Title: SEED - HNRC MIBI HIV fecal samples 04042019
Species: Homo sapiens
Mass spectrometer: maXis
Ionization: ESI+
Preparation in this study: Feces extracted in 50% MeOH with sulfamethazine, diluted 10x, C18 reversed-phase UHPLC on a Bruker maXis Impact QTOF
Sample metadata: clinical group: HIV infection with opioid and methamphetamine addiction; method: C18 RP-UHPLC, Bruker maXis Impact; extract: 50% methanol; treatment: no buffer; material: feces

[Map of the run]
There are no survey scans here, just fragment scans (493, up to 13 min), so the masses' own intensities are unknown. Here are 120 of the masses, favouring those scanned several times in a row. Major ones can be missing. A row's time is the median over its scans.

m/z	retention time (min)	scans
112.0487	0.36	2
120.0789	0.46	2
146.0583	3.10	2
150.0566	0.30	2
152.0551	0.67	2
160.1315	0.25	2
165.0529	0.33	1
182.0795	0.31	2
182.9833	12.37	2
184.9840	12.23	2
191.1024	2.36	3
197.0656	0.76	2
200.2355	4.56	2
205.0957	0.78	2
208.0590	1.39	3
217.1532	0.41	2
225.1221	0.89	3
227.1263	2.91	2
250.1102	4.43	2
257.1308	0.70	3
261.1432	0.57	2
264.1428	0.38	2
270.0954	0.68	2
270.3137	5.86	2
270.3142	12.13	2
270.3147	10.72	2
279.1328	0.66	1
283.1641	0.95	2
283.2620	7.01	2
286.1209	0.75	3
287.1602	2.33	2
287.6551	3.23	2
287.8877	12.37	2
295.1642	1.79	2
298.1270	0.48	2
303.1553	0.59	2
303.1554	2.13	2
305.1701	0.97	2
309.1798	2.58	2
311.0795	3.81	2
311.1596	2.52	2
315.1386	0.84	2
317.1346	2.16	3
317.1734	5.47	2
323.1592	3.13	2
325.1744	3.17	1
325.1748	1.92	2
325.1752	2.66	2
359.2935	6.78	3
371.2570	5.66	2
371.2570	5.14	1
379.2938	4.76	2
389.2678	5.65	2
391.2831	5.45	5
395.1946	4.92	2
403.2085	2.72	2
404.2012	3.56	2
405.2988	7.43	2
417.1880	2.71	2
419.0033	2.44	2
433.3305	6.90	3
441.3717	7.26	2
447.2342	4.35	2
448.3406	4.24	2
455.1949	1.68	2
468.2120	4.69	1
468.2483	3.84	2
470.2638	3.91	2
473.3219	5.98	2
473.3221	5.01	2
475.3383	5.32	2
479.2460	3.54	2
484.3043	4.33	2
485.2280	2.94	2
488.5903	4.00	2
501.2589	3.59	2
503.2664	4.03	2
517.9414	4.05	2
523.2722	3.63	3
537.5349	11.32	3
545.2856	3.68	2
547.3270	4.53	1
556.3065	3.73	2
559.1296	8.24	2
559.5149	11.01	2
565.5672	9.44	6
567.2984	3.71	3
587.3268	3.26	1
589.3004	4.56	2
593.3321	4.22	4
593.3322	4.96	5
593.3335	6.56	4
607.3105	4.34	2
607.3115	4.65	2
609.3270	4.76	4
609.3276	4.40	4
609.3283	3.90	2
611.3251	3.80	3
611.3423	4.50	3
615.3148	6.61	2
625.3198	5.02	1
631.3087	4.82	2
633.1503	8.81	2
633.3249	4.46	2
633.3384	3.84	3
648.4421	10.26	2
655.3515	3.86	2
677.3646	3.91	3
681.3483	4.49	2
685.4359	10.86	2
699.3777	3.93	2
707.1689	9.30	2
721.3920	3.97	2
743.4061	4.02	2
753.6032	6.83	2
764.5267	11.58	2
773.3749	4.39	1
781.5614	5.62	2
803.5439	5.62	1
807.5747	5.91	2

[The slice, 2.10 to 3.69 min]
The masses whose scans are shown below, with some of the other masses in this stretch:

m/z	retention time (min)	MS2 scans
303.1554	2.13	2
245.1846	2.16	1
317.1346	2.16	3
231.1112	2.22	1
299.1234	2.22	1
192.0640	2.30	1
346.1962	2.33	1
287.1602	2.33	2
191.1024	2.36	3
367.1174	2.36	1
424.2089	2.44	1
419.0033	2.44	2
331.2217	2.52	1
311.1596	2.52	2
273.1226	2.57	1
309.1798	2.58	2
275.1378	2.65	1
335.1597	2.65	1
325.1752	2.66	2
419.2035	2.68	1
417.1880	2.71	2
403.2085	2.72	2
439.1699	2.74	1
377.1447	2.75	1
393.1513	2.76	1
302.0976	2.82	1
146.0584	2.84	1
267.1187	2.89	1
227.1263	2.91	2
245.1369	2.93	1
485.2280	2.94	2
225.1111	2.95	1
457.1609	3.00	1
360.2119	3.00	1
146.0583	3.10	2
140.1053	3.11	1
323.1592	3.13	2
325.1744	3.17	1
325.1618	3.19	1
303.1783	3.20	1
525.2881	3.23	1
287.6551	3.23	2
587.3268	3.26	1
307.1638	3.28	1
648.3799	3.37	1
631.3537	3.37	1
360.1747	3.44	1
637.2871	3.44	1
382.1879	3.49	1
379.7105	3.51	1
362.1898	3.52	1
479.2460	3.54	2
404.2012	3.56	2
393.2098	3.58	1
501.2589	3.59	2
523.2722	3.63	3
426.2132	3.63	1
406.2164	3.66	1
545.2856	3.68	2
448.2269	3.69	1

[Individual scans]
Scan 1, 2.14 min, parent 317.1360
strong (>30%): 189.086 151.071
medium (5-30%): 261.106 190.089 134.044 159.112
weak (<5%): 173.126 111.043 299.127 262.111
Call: Candidate ion formulas, none certain: C13H21N2O7+ 0.08. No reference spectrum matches.

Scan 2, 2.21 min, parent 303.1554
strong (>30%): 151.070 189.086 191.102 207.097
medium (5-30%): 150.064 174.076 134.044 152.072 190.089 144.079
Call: Likely formula C14H18N6O2 ([M+H]+, ion C14H19N6O2+). Confidence 0.74.
Annotated peaks:
m/z 207.097 C8H11N6O+ (loss of C6H8O)
m/z 191.102 C8H11N6+ (loss of C6H8O2)
m/z 189.086 C8H9N6+ (loss of C6H10O2)
m/z 174.076 C8H8N5+ (loss of C6H11NO2)
m/z 150.064 C7H8N3O+ (loss of C7H11N3O)
m/z 144.079 C10H10N+ (loss of C4H9N5O2)
m/z 134.044 C5H4N5+ (loss of C9H15NO2)
Structure candidates for C14H18N6O2 [M+H]+, most likely first:
Nc1nc(NC2CC2)c2ncn(C=C3CC3(CO)CO)c2n1 0.27
Nc1nc(NC2CC2)c2c(n1)n(C1C=CC(CO)C1)c[n+]2[O-] 0.05
C=CCNc1nc(N)nc2c1ncn2C=C1CC1(CO)CO 0.03
something else 0.65

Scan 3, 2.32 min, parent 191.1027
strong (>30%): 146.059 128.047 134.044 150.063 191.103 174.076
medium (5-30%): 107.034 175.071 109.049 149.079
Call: Likely formula C8H10N6 ([M+H]+, ion C8H11N6+). Confidence 0.98.
Annotated peaks:
m/z 191.103 C8H11N6+ precursor
m/z 175.071 C7H7N6+ (loss of CH4)
m/z 174.076 C8H8N5+ (loss of NH3)
m/z 149.079 C7H9N4+ (loss of CH2N2)
m/z 134.044 C5H4N5+ (loss of C3H7N)
m/z 109.049 C4H5N4+ (loss of C4H6N2)
m/z 107.034 C4H3N4+ (loss of C4H8N2)
Structure candidates for C8H10N6 [M+H]+, most likely first:
6-N-cyclopropyl-7H-purine-2,6-diamine, Nc1nc(NC2CC2)c2[nH]cnc2n1 0.43
2-N-cyclopropyl-7H-purine-2,6-diamine, Nc1nc(NC2CC2)nc2nc[nH]c12 0.06
something else 0.51

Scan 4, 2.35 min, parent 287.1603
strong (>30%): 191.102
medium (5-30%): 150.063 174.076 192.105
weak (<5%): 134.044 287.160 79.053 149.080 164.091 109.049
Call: abacavir, C14H18N6O, [M+H]+, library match (level 2). SMILES Nc1nc(NC2CC2)c2ncn(C3C=CC(CO)C3)c2n1. Compound class: Nucleosides, nucleotides, and analogues / Nucleoside and nucleotide analogues.
Annotated peaks:
m/z 287.160 C14H19N6O+ precursor
m/z 191.102 C8H11N6+ (piece *n1cnc2c(NC3CC3)nc(N)nc21)
m/z 174.076 C8H8N5+ (loss of C6H11NO)
m/z 164.091 C7H10N5+ (loss of C7H9NO)
m/z 149.080 C7H9N4+ (loss of C7H10N2O)
m/z 134.044 C5H4N5+ (loss of C9H15NO)
m/z 109.049 C4H5N4+ (loss of C10H14N2O)

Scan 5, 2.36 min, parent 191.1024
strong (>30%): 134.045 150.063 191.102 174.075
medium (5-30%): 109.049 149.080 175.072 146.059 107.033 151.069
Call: Likely formula C8H10N6 ([M+H]+, ion C8H11N6+). Confidence 0.99.
Annotated peaks:
m/z 191.102 C8H11N6+ precursor
m/z 175.072 C7H7N6+ (loss of CH4)
m/z 174.075 C8H8N5+ (loss of NH3)
m/z 149.080 C7H9N4+ (loss of CH2N2)
m/z 134.045 C5H4N5+ (loss of C3H7N)
m/z 109.049 C4H5N4+ (loss of C4H6N2)
m/z 107.033 C4H3N4+ (loss of C4H8N2)
Structure candidates for C8H10N6 [M+H]+, most likely first:
6-N-cyclopropyl-7H-purine-2,6-diamine, Nc1nc(NC2CC2)c2[nH]cnc2n1 0.47
something else 0.53

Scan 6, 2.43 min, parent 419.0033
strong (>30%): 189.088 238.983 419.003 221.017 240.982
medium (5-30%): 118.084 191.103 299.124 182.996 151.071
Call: Best ion formula, uncertain: C12H19Cl3NaO8+. Confidence 0.62. Class: Organooxygen compounds.
Annotated peaks:
m/z 419.003 C12H19Cl3NaO8+ precursor
m/z 240.982 C11H7Cl2O2+
m/z 151.071 C7H12NaO2+
Structure candidates for C12H19Cl3O8 [M+Na]+, most likely first:
Sucralose, OCC1OC(OC2(CCl)OC(CCl)C(O)C2O)C(O)C(O)C1Cl 0.26
OCC1OC(CCl)(OC2OC(CCl)C(Cl)C(O)C2O)C(O)C1O 0.11
OC1C(CCl)OC(OC2(CCl)OC(CCl)C(O)C2O)C(O)C1O 0.08
OCC1(OC2OC(CCl)C(Cl)C(O)C2O)OC(CCl)C(O)C1O 0.08
CC1(OC2OC(CO)C(Cl)C(O)C2O)OC(C(Cl)Cl)C(O)C1O 0.03
something else 0.44

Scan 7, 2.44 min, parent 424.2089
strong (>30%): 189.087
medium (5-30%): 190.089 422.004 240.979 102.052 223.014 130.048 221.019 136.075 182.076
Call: Small ions: 102.052 C4H8NO2+. No formula scored well. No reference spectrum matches.

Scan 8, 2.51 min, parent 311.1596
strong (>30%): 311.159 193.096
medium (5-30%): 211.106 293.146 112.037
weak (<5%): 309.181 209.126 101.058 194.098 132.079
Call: Best ion formula, uncertain: C15H23N2O5+. Confidence 0.68.
Annotated peaks:
m/z 311.159 C15H23N2O5+ precursor
m/z 293.146 C15H21N2O4+ (loss of H2O)
m/z 211.106 C10H15N2O3+ (loss of C5H8O2)
m/z 209.126 C11H17N2O2+ (loss of C4H6O3)
m/z 193.096 C10H13N2O2+ (loss of C5H10O3)
m/z 132.079 C9H10N+ (loss of C6H13NO5)
m/z 112.037 C5H6NO2+ (loss of C10H17NO3)
m/z 101.058 C5H9O2+
Structure candidates for C15H22N2O5 [M+H]+, most likely first:
5-[[3-(4-carboxybutoxy)-2-pyridinyl]amino]pentanoic acid, O=C(O)CCCCNc1ncccc1OCCCCC(=O)O 0.31
O=C(O)CCCCN(CCCCC(=O)O)c1ncccc1O (in silico) 0.03
something else 0.66

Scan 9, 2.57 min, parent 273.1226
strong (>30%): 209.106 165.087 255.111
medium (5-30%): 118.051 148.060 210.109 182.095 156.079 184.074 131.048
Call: Likely formula C15H16N2O3 ([M+H]+, ion C15H17N2O3+). Confidence 0.95. Class: Carboxylic acids and derivatives.
Annotated peaks:
m/z 255.111 C15H15N2O2+ (loss of H2O)
m/z 209.106 C14H13N2+ (loss of CH2O2 + H2O)
m/z 182.095 C13H12N+ (loss of C2H5NO3)
m/z 156.079 C11H10N+ (loss of C4H7NO3)
m/z 131.048 C9H7O+ (loss of C6H10N2O2)

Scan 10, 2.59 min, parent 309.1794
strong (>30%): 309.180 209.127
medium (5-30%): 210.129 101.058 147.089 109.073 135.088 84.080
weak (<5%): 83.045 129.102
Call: Best ion formula, uncertain: C16H25N2O4+. Confidence 0.64.
Annotated peaks:
m/z 309.180 C16H25N2O4+ precursor
m/z 209.127 C11H17N2O2+ (loss of C5H8O2)
m/z 147.089 C9H11N2+ (loss of C7H14O4)
m/z 129.102 C6H13N2O+ (loss of C10H12O3)
m/z 101.058 C5H9O2+
m/z 84.080 C5H10N+

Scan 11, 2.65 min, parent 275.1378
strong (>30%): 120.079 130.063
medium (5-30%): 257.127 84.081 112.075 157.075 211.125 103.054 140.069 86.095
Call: Best ion formula, uncertain: C15H19N2O3+. Confidence 0.56. Class: Carboxylic acids and derivatives.
Annotated peaks:
m/z 257.127 C15H17N2O2+ (loss of H2O)
m/z 157.075 C10H9N2+ (loss of C5H10O3)
m/z 140.069 C7H10NO2+ (loss of C8H9NO)
m/z 130.063 C9H8N+ (loss of C6H11NO3)
m/z 120.079 C8H10N+ (loss of C7H9NO3)
m/z 112.075 C6H10NO+ (loss of C9H9NO2)
m/z 103.054 C8H7+ (loss of C7H12N2O3)
m/z 86.095 C5H12N+ (loss of C10H7NO3)
m/z 84.081 C5H10N+ (loss of C10H9NO3)

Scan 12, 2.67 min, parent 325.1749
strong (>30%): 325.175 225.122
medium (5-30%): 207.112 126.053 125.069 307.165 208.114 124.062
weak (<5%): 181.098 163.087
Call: Best ion formula, uncertain: C16H25N2O5+. This scan alone may not settle the call. Confidence 0.69.
Annotated peaks:
m/z 325.175 C16H25N2O5+ precursor
m/z 307.165 C16H23N2O4+ (loss of H2O)
m/z 225.122 C11H17N2O3+ (loss of C5H8O2)
m/z 207.112 C11H15N2O2+ (loss of C5H10O3)
m/z 181.098 C14H13+
m/z 163.087 C9H11N2O+ (loss of C7H14O4)
m/z 126.053 C6H8NO2+ (loss of C10H17NO3)
m/z 125.069 C6H9N2O+

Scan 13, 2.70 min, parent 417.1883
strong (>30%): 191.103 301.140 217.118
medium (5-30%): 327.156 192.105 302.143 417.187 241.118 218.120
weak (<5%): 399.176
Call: Formula only (level 4): C22H23F3N4O, [M+H]+.
Annotated peaks:
m/z 417.187 C22H24F3N4O+ precursor
m/z 399.176 C22H22F3N4+ (loss of H2O)
m/z 327.156 C18H20FN4O+ (loss of C4H4F2)
m/z 241.118 C14H16F3+ (loss of C8H8N4O)
m/z 217.118 C12H16F3+
m/z 191.103 C10H14F3+

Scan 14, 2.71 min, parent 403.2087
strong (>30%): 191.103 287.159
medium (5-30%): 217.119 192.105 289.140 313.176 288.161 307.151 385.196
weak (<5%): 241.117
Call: Likely formula C19H26N6O4 ([M+H]+, ion C19H27N6O4+). Confidence 0.77.
Annotated peaks:
m/z 385.196 C19H25N6O3+ (loss of H2O)
m/z 313.176 C16H21N6O+ (loss of C3H6O3)

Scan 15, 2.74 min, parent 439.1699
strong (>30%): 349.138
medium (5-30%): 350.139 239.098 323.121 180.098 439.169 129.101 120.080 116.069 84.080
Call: Comes out with scan 13, and together they fit one molecule, C22H23F3N4O, as [M+H]+ there and [M+Na]+ here. From this scan alone: Small ions: 116.069 C5H10NO2+, 84.080 C5H10N+. No formula scored well. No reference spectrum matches.

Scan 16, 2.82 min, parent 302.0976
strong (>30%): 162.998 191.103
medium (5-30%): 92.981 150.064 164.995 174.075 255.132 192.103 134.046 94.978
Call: Best ion formula, uncertain: C14H17NNaO5+. Another ion of the same compound would help confirm this. Confidence 0.65.
Annotated peaks:
m/z 174.075 C7H12NO4+ (loss of C7H5NaO)
m/z 162.998 C6H4NaO4+ (loss of C8H13NO)

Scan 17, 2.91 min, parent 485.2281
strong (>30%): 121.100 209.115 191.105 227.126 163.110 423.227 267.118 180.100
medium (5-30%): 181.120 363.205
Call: No formula scored well. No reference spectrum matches.

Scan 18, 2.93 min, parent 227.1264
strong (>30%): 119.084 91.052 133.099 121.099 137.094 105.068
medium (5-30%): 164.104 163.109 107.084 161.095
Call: Likely formula C12H18O4 ([M+H]+, ion C12H19O4+). Confidence 0.75.
Annotated peaks:
m/z 163.109 C11H15O+ (loss of CH2O2 + H2O)
m/z 161.095 C11H13O+
m/z 137.094 C9H13O+ (loss of C3H6O3)
m/z 133.099 C10H13+ (loss of C2H6O4)
m/z 121.099 C9H13+ (loss of C3H6O4)
m/z 119.084 C9H11+ (loss of C3H8O4)
m/z 107.084 C8H11+ (loss of C4H8O4)
m/z 105.068 C8H9+ (loss of C4H10O4)
m/z 91.052 C7H7+ (loss of C5H12O4)

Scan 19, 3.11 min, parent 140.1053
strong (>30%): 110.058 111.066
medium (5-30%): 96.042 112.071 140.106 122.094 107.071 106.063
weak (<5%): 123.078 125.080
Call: Likely formula C8H13NO ([M+H]+, ion C8H14NO+). Confidence 0.99.
Annotated peaks:
m/z 140.106 C8H14NO+ precursor
m/z 123.078 C8H11O+ (loss of NH3)
m/z 122.094 C8H12N+ (loss of H2O)
m/z 110.058 C6H8NO+ (loss of C2H6)
m/z 106.063 C7H8N+
m/z 96.042 C5H6NO+ (loss of C3H8)

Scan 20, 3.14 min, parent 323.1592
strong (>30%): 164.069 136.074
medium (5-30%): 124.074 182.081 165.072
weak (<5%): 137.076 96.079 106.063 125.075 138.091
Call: Best ion formula, uncertain: C16H23N2O5+. Confidence 0.51.
Annotated peaks:
m/z 182.081 C9H12NO3+ (loss of C7H11NO2)
m/z 164.069 C9H10NO2+ (loss of C7H13NO3)
m/z 136.074 C8H10NO+ (loss of C8H13NO4)
m/z 124.074 C7H10NO+ (loss of C9H13NO4)

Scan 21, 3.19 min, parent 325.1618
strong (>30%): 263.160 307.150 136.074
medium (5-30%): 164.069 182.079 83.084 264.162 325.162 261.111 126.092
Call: Losses from the precursor: H2O to 307.150. Small ions: 126.092 C7H12NO+, 83.084 C6H11+. Candidate ion formulas, none certain: C18H21N4O2+ 0.11; C11H26N4O5P+ 0.10. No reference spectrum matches.

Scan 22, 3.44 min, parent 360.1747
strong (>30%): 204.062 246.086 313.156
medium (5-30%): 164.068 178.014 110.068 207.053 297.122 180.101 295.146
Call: No formula scored well. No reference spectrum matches.

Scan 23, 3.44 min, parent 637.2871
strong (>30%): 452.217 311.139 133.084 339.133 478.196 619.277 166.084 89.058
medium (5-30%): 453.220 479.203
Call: Likely formula C33H40N4O9 ([M+H]+, ion C33H41N4O9+). Confidence 0.91.
Annotated peaks:
m/z 619.277 C33H39N4O8+ (loss of H2O)
m/z 166.084 C9H12NO2+
Structure candidates for C33H40N4O9 [M+H]+, most likely first:
CC1=C(CCC(=O)O)C(=Cc2[nH]c(CC3NC(=O)C(C(O)CO)=C3C)c(C)c2CCC(=O)O)N=C1C=C1NC(=O)C(C)=C1CCO (in silico) 0.06
Cc1c(C=O)[nH]c(Cc2[nH]c3c(c2C)C(=O)C(C(=O)O)C3c2[nH]c(CC3NC(=O)C(CO)C3C)c(C)c2CCC(=O)O)c1CCO (in silico) 0.04
something else 0.90

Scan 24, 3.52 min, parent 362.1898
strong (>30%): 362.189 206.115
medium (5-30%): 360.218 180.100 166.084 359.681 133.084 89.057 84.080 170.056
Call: Small ions: 89.057 C4H9O2+, 84.080 C5H10N+. Possible markers: 89.057 (polyethylene glycol unit), 84.080 (lysine or pipecolate immonium). No formula scored well. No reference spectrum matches.

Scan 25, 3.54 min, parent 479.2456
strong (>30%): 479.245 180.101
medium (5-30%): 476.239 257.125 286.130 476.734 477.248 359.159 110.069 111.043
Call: No formula scored well. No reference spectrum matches.

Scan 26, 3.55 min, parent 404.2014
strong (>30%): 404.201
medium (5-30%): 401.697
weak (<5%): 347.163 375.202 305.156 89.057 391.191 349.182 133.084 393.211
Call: Best ion formula, uncertain: C20H31NNaO6+. Another ion of the same compound would help confirm this. Confidence 0.73.
Annotated peaks:
m/z 404.201 C20H31NNaO6+ precursor
m/z 133.084 C6H13O3+
m/z 89.057 C4H9O2+

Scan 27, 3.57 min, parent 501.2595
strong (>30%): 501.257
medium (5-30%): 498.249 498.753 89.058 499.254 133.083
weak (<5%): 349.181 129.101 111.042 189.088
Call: Small ions: 89.058 C4H9O2+. Possible markers: 89.058 (polyethylene glycol unit). No formula scored well. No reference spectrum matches.

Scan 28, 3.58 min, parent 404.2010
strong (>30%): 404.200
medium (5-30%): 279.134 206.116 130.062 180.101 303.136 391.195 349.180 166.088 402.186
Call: Best ion formula, uncertain: C20H31NNaO6+. Another ion of the same compound would help confirm this. Confidence 0.73.
Annotated peaks:
m/z 404.200 C20H31NNaO6+ precursor
m/z 206.116 C12H16NO2+ (loss of C8H15NaO4)
m/z 180.101 C10H14NO2+
m/z 130.062 C7H9NNa+

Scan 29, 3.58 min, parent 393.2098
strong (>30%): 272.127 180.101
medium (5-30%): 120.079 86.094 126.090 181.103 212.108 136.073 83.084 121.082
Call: Small ions: 86.094 C5H12N+, 83.084 C6H11+. No formula scored well. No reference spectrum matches.

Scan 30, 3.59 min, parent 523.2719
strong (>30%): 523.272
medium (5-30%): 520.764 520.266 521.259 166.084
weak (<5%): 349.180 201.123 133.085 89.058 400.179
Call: Small ions: 89.058 C4H9O2+. Possible markers: 89.058 (polyethylene glycol unit). No formula scored well. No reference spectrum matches.

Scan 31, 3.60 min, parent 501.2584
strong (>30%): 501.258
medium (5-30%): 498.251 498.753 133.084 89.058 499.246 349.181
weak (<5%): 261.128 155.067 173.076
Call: Small ions: 89.058 C4H9O2+. Possible markers: 89.058 (polyethylene glycol unit). No formula scored well. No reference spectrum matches.

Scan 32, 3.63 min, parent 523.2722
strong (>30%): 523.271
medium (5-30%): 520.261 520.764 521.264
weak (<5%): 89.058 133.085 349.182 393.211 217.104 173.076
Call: Small ions: 89.058 C4H9O2+. Possible markers: 89.058 (polyethylene glycol unit). No formula scored well. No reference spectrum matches.

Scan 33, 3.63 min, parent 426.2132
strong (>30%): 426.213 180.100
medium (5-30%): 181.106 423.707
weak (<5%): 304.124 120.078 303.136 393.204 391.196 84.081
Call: Best ion formula, uncertain: C22H28N5O4+. This scan alone may not settle the call. Confidence 0.76.
Annotated peaks:
m/z 304.124 C15H18N3O4+ (loss of C7H10N2)
m/z 180.100 C10H14NO2+
m/z 84.081 C5H10N+

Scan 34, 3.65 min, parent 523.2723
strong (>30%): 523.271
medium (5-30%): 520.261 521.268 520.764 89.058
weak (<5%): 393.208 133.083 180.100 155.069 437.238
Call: Small ions: 89.058 C4H9O2+. Possible markers: 89.058 (polyethylene glycol unit). No formula scored well. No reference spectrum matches.

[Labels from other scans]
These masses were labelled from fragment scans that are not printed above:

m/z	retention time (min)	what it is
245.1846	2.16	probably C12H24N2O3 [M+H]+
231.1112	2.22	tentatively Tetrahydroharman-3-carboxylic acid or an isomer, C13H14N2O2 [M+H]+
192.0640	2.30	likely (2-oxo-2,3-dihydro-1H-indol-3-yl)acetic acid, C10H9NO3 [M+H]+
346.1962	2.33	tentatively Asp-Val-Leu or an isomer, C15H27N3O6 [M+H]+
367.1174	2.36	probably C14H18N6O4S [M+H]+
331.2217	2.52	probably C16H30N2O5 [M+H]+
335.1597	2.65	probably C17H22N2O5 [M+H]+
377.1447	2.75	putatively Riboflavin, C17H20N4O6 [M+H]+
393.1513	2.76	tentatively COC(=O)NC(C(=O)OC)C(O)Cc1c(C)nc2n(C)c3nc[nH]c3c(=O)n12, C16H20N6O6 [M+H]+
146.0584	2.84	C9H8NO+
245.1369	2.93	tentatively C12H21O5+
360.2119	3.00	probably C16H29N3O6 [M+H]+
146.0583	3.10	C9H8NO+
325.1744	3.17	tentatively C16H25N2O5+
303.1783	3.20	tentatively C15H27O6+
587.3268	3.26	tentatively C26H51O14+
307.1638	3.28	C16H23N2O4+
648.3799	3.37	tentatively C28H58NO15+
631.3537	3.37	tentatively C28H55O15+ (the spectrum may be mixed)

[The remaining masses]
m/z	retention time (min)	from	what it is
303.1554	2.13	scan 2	probably C14H18N6O2 [M+H]+
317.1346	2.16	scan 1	unassigned
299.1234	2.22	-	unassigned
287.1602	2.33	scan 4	putatively abacavir, C14H18N6O [M+H]+
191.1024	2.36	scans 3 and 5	probably C8H10N6 [M+H]+
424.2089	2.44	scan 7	unassigned
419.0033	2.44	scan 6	tentatively C12H19Cl3NaO8+
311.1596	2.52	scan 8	tentatively C15H23N2O5+
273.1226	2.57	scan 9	probably C15H16N2O3 [M+H]+
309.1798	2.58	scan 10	tentatively C16H25N2O4+
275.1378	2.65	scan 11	tentatively C15H19N2O3+
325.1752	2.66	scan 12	tentatively C16H25N2O5+
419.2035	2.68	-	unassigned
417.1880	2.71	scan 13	probably C22H23F3N4O [M+H]+
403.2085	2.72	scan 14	probably C19H26N6O4 [M+H]+
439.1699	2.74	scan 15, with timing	probably [M+Na]+ of the molecule that gives 417.1880 (C22H23F3N4O)
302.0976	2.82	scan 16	tentatively C14H17NNaO5+
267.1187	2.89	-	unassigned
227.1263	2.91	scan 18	probably C12H18O4 [M+H]+
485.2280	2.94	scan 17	unassigned
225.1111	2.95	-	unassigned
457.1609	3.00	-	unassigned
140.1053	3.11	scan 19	probably C8H13NO [M+H]+
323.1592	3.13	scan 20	tentatively C16H23N2O5+
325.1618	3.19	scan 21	unassigned
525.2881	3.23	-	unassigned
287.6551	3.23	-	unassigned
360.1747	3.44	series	probably an ethoxylated polymer, in a series with steps of C2H4O
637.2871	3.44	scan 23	probably C33H40N4O9 [M+H]+
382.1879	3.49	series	probably an ethoxylated polymer, in a series with steps of C2H4O
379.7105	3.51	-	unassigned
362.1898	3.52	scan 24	unassigned
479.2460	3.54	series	probably an ethoxylated polymer, in a series with steps of C2H4O
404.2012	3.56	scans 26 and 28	tentatively C20H31NNaO6+, in a PEG-type series, so probably a contaminant
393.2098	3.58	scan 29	unassigned
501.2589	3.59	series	probably an ethoxylated polymer, in a series with steps of C2H4O
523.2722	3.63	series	probably an ethoxylated polymer, in a series with steps of C2H4O
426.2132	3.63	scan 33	tentatively C22H28N5O4+
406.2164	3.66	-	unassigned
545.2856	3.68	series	probably an ethoxylated polymer, in a series with steps of C2H4O
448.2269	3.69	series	probably an ethoxylated polymer, in a series with steps of C2H4O

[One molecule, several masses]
- At 2.71 min, 2 masses probably come from one molecule, C22H23F3N4O: 417.1880 [M+H]+ and 439.1699 [M+Na]+.